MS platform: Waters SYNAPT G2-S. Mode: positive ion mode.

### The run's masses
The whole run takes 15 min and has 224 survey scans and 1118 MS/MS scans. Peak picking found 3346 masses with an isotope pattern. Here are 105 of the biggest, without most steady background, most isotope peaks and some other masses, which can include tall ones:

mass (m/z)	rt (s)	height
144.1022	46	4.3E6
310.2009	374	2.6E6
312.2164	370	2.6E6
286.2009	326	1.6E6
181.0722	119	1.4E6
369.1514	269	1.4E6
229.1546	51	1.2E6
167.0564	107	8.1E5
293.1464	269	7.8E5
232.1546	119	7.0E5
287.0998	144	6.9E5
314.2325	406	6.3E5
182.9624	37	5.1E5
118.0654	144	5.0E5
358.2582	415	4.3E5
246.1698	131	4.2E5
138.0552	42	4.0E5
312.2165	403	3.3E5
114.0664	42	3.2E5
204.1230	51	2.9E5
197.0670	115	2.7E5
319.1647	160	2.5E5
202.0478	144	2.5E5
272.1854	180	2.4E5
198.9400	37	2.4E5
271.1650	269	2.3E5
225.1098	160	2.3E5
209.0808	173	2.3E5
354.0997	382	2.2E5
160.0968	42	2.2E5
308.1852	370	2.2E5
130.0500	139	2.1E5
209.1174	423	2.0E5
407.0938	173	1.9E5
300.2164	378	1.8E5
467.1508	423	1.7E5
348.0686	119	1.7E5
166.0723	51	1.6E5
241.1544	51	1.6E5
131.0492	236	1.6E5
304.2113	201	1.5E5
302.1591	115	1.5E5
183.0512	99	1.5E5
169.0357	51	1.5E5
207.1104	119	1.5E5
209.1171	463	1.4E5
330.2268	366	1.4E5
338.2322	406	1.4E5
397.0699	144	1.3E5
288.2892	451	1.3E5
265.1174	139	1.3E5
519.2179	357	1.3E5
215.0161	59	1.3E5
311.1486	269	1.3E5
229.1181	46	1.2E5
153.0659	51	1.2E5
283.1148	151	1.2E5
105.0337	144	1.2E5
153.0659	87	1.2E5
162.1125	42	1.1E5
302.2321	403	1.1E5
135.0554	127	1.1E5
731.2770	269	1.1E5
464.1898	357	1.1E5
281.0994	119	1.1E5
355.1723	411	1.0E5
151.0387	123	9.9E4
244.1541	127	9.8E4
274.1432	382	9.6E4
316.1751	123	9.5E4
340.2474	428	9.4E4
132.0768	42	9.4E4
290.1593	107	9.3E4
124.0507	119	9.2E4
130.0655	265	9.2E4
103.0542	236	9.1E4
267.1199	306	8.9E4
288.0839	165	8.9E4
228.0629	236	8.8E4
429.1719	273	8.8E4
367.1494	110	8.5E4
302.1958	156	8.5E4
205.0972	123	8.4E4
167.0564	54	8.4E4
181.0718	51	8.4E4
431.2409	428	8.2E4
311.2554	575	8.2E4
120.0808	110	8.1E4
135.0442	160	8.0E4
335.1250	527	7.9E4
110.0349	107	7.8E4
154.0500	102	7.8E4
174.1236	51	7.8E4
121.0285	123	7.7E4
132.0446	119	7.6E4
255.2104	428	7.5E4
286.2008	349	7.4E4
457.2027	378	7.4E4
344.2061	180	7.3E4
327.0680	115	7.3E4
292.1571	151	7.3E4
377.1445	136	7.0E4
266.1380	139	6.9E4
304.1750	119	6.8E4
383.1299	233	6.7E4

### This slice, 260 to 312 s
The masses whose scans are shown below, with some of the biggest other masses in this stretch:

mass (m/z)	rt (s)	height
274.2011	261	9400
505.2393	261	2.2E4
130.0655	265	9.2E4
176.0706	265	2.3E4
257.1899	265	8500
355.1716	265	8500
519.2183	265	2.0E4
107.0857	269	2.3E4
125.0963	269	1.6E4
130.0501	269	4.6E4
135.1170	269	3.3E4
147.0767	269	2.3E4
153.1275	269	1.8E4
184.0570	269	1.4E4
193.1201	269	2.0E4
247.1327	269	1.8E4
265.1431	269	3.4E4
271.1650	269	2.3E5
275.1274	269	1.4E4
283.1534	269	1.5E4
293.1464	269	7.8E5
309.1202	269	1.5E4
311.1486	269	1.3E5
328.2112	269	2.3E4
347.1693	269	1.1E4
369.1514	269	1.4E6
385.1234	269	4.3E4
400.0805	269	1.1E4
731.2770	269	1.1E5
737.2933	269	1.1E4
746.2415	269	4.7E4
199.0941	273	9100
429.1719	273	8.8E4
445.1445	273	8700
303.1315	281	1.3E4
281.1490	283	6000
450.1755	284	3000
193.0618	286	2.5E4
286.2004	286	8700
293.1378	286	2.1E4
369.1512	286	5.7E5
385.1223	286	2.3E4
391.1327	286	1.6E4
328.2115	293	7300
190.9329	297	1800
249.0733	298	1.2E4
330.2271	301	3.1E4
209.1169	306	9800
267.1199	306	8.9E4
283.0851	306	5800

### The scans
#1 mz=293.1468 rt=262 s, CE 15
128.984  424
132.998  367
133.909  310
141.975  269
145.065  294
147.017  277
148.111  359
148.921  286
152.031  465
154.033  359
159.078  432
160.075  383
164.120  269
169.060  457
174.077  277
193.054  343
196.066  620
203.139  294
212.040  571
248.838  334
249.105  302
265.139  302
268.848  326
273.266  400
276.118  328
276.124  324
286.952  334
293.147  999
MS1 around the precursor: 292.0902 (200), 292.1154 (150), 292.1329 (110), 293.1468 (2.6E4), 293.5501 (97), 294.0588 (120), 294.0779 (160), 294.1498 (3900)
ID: Tentative composition C13H22N2NaO4+. Another ion of the same compound would help confirm this. Much of the strong signal is not assigned to this ion.

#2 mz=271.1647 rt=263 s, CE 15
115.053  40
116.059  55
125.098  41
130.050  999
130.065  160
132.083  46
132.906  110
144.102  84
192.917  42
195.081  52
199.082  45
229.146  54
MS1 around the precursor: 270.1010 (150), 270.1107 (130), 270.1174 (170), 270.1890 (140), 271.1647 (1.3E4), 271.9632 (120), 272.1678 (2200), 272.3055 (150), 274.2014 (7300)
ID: Elutes with scan 1, and together they fit one molecule, C13H22N2O4, as [M+Na]+ there and [M+H]+ here. That would make the ion C13H23N2O4+.
Assigned peaks:
- 115.053 C9H7+
- 125.098 C8H13O+
- 130.050 C5H8NO3+
- 130.065 C9H8N+
- 144.102 C7H14NO2+

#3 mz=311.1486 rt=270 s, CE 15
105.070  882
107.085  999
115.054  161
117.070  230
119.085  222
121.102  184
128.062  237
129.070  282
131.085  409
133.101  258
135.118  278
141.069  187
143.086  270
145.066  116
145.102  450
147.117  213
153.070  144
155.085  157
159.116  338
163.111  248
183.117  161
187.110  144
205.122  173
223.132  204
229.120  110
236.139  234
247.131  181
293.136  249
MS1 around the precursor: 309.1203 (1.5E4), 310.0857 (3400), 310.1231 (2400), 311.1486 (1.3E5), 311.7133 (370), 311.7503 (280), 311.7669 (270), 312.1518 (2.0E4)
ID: Likely formula C16H22O6 ([M+H]+, ion C16H23O6+).
Assigned peaks:
- 105.070 C8H9+
- 107.085 C8H11+
- 115.054 C9H7+
- 117.070 C9H9+
- 119.085 C9H11+
- 121.102 C9H13+
- 129.070 C10H9+
- 131.085 C10H11+
- 133.101 C10H13+
- 135.118 C10H15+
- 141.069 C11H9+
- 143.086 C11H11+
- 145.066 C10H9O+
- 145.102 C11H13+
- 147.117 C11H15+
- 153.070 C12H9+
- 155.085 C12H11+
- 159.116 C12H15+
- 163.111 C11H15O+
- 183.117 C14H15+
- 205.122 C13H17O2+
- 223.132 C13H19O3+
- 247.131 C15H19O3+
- 293.136 C16H21O5+

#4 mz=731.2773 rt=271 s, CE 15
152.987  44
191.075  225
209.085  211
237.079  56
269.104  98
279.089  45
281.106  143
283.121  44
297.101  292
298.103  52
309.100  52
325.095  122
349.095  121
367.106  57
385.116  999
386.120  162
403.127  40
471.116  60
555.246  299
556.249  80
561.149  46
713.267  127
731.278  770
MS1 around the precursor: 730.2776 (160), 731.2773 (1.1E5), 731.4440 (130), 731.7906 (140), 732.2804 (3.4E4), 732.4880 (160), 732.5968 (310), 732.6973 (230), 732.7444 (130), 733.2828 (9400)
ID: Neutral losses: H2O to 713.267, C6H8O6 to 555.246. Tentative formulas, best first: C34H43N4O14+, score 0.14.

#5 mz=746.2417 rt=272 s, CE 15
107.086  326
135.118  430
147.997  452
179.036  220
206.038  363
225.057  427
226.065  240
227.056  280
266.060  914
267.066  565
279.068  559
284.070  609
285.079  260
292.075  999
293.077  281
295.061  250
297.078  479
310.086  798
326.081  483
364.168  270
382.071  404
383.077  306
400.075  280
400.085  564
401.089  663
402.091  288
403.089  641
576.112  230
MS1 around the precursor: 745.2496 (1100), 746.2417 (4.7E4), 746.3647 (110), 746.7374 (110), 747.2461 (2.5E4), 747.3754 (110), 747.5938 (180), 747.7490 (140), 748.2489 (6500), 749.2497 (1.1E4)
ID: By mass alone: 135.118 C10H15+, 107.086 C8H11+.

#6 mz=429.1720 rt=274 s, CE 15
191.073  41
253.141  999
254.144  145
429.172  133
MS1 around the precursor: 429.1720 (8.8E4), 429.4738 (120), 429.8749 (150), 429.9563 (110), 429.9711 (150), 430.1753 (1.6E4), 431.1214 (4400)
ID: Likely formula C18H30O10 ([M+Na]+, ion C18H30NaO10+). A better scan would help confirm this.
Assigned peaks:
- 253.141 C12H22NaO4+
- 429.172 C18H30NaO10+ (precursor)

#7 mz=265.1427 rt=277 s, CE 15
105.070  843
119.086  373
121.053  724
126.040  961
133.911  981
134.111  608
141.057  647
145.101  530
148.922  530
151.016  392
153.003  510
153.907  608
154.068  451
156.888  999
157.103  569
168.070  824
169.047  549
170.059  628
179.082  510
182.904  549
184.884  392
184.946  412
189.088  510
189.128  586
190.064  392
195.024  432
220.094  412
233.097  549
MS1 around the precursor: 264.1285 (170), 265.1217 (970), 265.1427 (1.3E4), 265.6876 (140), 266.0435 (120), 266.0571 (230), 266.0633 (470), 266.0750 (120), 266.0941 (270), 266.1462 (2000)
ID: Tentative composition C15H21O4+. A better scan would help confirm this. Much of the strong signal is not assigned to this ion.

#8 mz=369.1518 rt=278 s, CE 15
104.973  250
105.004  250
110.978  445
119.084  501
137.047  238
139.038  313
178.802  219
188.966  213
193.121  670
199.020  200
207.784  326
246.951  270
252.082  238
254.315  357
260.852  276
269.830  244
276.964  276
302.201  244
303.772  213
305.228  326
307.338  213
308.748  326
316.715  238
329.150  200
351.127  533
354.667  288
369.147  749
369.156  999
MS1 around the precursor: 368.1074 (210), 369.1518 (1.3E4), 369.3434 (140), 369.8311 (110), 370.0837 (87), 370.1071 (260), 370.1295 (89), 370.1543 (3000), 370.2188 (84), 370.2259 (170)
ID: Tentative composition C16H26NaO8+. A better scan would help confirm this. Much of the strong signal is not assigned to this ion.

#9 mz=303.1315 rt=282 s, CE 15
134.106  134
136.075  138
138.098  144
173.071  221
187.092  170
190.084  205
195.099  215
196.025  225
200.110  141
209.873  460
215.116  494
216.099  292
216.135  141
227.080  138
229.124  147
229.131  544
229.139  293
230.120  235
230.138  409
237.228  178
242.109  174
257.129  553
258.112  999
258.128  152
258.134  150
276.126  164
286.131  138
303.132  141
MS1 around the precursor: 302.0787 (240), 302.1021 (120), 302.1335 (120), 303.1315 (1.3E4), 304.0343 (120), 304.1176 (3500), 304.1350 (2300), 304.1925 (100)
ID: Likely formula C14H20N2O4 ([M+Na]+, ion C14H20N2NaO4+). Another ion of the same compound would help confirm this.
Assigned peaks:
- 173.071 C10H9N2O+
- 190.084 C9H13NNaO2+
- 195.099 C9H16NaO3+
- 216.099 C11H15NNaO2+
- 216.135 C12H19NNaO+
- 229.131 C12H18N2NaO+
- 230.120 C14H16NO2+
- 258.112 C13H17NNaO3+
- 303.132 C14H20N2NaO4+ (precursor)

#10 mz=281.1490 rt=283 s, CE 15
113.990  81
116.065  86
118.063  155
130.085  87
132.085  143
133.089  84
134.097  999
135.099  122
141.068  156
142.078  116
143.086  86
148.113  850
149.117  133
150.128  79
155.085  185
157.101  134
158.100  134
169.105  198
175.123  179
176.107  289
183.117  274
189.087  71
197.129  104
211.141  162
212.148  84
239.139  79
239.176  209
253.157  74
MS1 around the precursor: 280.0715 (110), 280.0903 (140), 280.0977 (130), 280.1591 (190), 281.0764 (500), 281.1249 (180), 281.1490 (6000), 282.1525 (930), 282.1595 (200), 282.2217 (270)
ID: Likely formula C14H20N2O4 ([M+H]+, ion C14H21N2O4+). A better scan would help confirm this.
Candidates for C14H20N2O4 [M+H]+, with the chance of each:
- CC(=O)NC(CCCCn1c(C)ccc1C=O)C(=O)O (in silico): 0.12
- something else: 0.88
Assigned peaks:
- 134.097 C9H12N+
- 143.086 C11H11+
- 148.113 C10H14N+
- 150.128 C10H16N+
- 155.085 C12H11+
- 157.101 C12H13+
- 175.123 C11H15N2+
- 176.107 C11H14NO+
- 189.087 C7H13N2O4+
- 197.129 C10H17N2O2+
- 239.139 C12H19N2O3+
- 253.157 C13H21N2O3+

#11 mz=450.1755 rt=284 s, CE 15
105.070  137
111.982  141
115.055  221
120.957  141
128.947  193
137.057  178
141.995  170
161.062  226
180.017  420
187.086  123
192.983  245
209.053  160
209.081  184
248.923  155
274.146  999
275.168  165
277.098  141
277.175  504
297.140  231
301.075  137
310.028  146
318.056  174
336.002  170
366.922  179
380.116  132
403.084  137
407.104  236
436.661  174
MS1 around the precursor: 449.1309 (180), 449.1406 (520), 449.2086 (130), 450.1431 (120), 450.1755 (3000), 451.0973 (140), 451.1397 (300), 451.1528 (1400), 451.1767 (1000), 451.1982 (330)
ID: Ion formula C22H28NO9+; adduct and structure open. A better scan would help confirm this. Much of the strong signal is not assigned to this ion.

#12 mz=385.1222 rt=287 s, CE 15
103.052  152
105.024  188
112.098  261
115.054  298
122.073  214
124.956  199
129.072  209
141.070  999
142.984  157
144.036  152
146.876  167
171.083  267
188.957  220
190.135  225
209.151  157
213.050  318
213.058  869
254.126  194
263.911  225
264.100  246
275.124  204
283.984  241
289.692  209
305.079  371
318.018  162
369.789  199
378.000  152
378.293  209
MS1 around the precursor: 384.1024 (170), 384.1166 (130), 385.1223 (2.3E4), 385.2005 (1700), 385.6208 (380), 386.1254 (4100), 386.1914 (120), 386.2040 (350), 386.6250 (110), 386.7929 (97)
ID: Elutes with scan 8, and together they fit one molecule, C16H26O8, as [M+Na]+ there and [M+K]+ here. Going by this scan only: Tentative composition C19H22NaO7+. Another ion of the same compound would help confirm this.

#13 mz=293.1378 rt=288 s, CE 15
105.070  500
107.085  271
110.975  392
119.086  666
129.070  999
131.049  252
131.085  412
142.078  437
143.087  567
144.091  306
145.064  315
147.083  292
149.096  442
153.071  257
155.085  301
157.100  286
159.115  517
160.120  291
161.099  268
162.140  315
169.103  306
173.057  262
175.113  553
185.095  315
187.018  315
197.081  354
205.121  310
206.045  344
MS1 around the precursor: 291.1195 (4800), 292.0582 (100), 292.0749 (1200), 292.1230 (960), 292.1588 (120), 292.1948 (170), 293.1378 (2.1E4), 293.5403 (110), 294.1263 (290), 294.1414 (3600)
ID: Ion formula C16H21O5+; adduct and structure open.
Assigned peaks:
- 105.070 C8H9+
- 107.085 C8H11+
- 119.086 C9H11+
- 129.070 C10H9+
- 131.049 C9H7O+
- 131.085 C10H11+
- 145.064 C10H9O+
- 149.096 C10H13O+
- 153.071 C12H9+
- 155.085 C12H11+
- 157.100 C12H13+
- 175.113 C12H15O+
- 185.095 C13H13O+
- 197.081 C10H13O4+
- 205.121 C13H17O2+

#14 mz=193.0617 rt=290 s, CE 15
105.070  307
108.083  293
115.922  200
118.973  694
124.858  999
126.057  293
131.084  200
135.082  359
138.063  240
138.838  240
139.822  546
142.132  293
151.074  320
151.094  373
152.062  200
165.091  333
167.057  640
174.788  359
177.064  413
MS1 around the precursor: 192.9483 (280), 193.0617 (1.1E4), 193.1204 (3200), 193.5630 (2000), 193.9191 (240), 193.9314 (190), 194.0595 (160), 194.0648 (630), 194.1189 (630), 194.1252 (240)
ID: By mass alone: 105.070 C8H9+.

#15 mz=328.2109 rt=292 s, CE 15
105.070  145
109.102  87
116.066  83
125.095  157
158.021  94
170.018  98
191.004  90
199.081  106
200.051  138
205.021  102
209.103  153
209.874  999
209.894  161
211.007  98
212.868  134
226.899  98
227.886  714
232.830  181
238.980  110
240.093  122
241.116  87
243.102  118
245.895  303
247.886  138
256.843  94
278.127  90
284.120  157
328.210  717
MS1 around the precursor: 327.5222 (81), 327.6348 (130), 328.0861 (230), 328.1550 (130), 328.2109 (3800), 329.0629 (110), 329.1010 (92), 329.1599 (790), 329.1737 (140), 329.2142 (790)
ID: By mass alone: 109.102 C8H13+, 105.070 C8H9+.

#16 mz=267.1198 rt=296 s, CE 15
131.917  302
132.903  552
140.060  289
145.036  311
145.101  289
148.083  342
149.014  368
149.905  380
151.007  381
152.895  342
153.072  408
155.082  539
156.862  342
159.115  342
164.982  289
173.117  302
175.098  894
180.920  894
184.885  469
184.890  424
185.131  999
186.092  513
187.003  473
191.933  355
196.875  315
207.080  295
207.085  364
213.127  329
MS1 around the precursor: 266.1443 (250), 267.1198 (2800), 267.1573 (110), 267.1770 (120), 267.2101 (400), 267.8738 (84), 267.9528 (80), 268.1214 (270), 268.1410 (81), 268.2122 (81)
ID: No confident match or formula.

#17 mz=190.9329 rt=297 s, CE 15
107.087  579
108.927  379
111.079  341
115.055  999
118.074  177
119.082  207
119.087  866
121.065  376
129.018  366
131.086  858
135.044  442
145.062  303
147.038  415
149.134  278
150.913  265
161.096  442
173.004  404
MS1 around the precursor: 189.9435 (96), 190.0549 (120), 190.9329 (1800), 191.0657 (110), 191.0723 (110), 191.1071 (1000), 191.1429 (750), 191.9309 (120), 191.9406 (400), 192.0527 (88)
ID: Unassigned. The spectrum may be mixed.

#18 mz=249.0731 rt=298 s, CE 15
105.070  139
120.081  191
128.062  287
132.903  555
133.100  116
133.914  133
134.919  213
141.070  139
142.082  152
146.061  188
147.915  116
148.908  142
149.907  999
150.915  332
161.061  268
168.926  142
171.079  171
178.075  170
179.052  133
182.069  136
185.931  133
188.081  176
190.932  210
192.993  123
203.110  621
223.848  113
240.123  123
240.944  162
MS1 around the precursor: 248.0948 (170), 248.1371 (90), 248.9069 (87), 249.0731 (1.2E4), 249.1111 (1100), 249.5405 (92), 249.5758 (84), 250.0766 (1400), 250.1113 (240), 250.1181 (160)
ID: By mass alone: 105.070 C8H9+.

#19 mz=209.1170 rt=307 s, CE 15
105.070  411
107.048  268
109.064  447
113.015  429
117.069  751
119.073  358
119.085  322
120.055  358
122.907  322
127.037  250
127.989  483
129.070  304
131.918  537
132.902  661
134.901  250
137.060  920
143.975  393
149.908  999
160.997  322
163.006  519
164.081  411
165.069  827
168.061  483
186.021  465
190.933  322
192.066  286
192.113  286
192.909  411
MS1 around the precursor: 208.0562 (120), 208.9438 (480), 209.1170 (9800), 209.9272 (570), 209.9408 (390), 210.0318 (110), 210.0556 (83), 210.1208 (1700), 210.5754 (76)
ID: Tentative composition C12H17O3+. Much of the strong signal is not assigned to this ion.

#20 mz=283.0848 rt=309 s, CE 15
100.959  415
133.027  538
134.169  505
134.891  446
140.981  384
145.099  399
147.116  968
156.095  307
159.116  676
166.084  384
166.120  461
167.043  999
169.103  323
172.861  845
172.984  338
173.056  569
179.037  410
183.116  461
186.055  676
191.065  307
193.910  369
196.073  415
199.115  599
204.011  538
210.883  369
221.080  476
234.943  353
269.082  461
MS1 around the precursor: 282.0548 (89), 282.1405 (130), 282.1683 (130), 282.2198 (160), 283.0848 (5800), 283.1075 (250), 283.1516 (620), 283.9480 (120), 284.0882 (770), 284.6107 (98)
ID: Tentative composition C14H16KN2O2+. Another ion of the same compound would help confirm this. Much of the strong signal is not assigned to this ion.

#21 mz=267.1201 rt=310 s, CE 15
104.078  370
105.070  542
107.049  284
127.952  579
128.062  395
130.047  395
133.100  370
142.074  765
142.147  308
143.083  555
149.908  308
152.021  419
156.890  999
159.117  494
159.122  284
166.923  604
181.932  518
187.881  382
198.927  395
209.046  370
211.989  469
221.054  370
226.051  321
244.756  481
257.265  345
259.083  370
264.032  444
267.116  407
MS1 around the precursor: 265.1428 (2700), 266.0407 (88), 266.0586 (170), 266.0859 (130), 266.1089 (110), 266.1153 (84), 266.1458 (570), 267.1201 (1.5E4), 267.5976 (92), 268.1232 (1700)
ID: By mass alone: 105.070 C8H9+.

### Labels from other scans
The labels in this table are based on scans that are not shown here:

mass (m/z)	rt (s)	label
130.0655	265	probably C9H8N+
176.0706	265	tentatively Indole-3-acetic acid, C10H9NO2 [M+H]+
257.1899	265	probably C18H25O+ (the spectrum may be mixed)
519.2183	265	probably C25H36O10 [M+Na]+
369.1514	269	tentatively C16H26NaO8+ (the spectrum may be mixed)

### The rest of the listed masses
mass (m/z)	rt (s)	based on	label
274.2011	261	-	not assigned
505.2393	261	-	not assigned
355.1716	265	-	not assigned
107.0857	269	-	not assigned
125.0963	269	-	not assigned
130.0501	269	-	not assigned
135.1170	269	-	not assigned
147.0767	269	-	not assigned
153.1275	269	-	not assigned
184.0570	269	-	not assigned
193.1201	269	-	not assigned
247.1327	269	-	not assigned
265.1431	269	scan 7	tentatively C15H21O4+ (the spectrum may be mixed)
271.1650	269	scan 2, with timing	probably [M+H]+ of the molecule that gives 293.1464 (tentatively C13H22N2O4)
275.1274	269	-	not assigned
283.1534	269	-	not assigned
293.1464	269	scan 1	tentatively C13H22N2NaO4+ (the spectrum may be mixed), which with 271.1650 and 309.1202 fits [M+Na]+ of C13H22N2O4
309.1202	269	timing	probably [M+K]+ of the molecule that gives 293.1464 (tentatively C13H22N2O4)
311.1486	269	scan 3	probably C16H22O6 [M+H]+
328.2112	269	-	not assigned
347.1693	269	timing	probably [M+H]+ of the molecule that gives 369.1514 (tentatively C16H26O8)
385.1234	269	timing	probably [M+K]+ of the molecule that gives 369.1514 (tentatively C16H26O8)
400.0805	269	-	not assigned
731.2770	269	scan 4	not assigned
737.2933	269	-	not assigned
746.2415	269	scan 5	not assigned
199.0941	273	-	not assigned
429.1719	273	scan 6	probably C18H30O10 [M+Na]+
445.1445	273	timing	probably [M+K]+ of the molecule that gives 429.1719 (C18H30O10)
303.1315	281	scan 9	probably C14H20N2O4 [M+Na]+
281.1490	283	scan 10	probably C14H20N2O4 [M+H]+
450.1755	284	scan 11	probably C22H28NO9+ (the spectrum may be mixed)
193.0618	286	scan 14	not assigned
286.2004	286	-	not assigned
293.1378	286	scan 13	C16H21O5+
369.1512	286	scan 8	tentatively C16H26NaO8+ (the spectrum may be mixed), which with 391.1327 fits [M+Na]+ of C16H26O8
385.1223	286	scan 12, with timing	tentatively C19H22NaO7+, though it may just be [M+K]+ of the molecule that gives 369.1512 (tentatively C16H26O8)
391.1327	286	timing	probably [M+2Na-H]+ of the molecule that gives 369.1512 (tentatively C16H26O8)
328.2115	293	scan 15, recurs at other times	not assigned (perhaps background, or a peak's tail)
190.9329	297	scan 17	not assigned
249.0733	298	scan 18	not assigned
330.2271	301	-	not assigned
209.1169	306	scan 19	tentatively C12H17O3+ (the spectrum may be mixed)
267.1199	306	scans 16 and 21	not assigned
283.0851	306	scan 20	tentatively C14H16KN2O2+ (the spectrum may be mixed)

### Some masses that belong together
- At 269 s, 3 masses probably come from one molecule, C13H22N2O4: 293.1464 [M+Na]+, 271.1650 [M+H]+ and 309.1202 [M+K]+.
- At 269 s, 3 masses probably come from one molecule, C16H26O8: 369.1514 [M+Na]+, 347.1693 [M+H]+ and 385.1234 [M+K]+.
- At 273 s, 2 masses probably come from one molecule, C18H30O10: 429.1719 [M+Na]+ and 445.1445 [M+K]+.
- At 286 s, 2 masses probably come from one molecule, C16H26O8: 369.1512 [M+Na]+ and 391.1327 [M+2Na-H]+.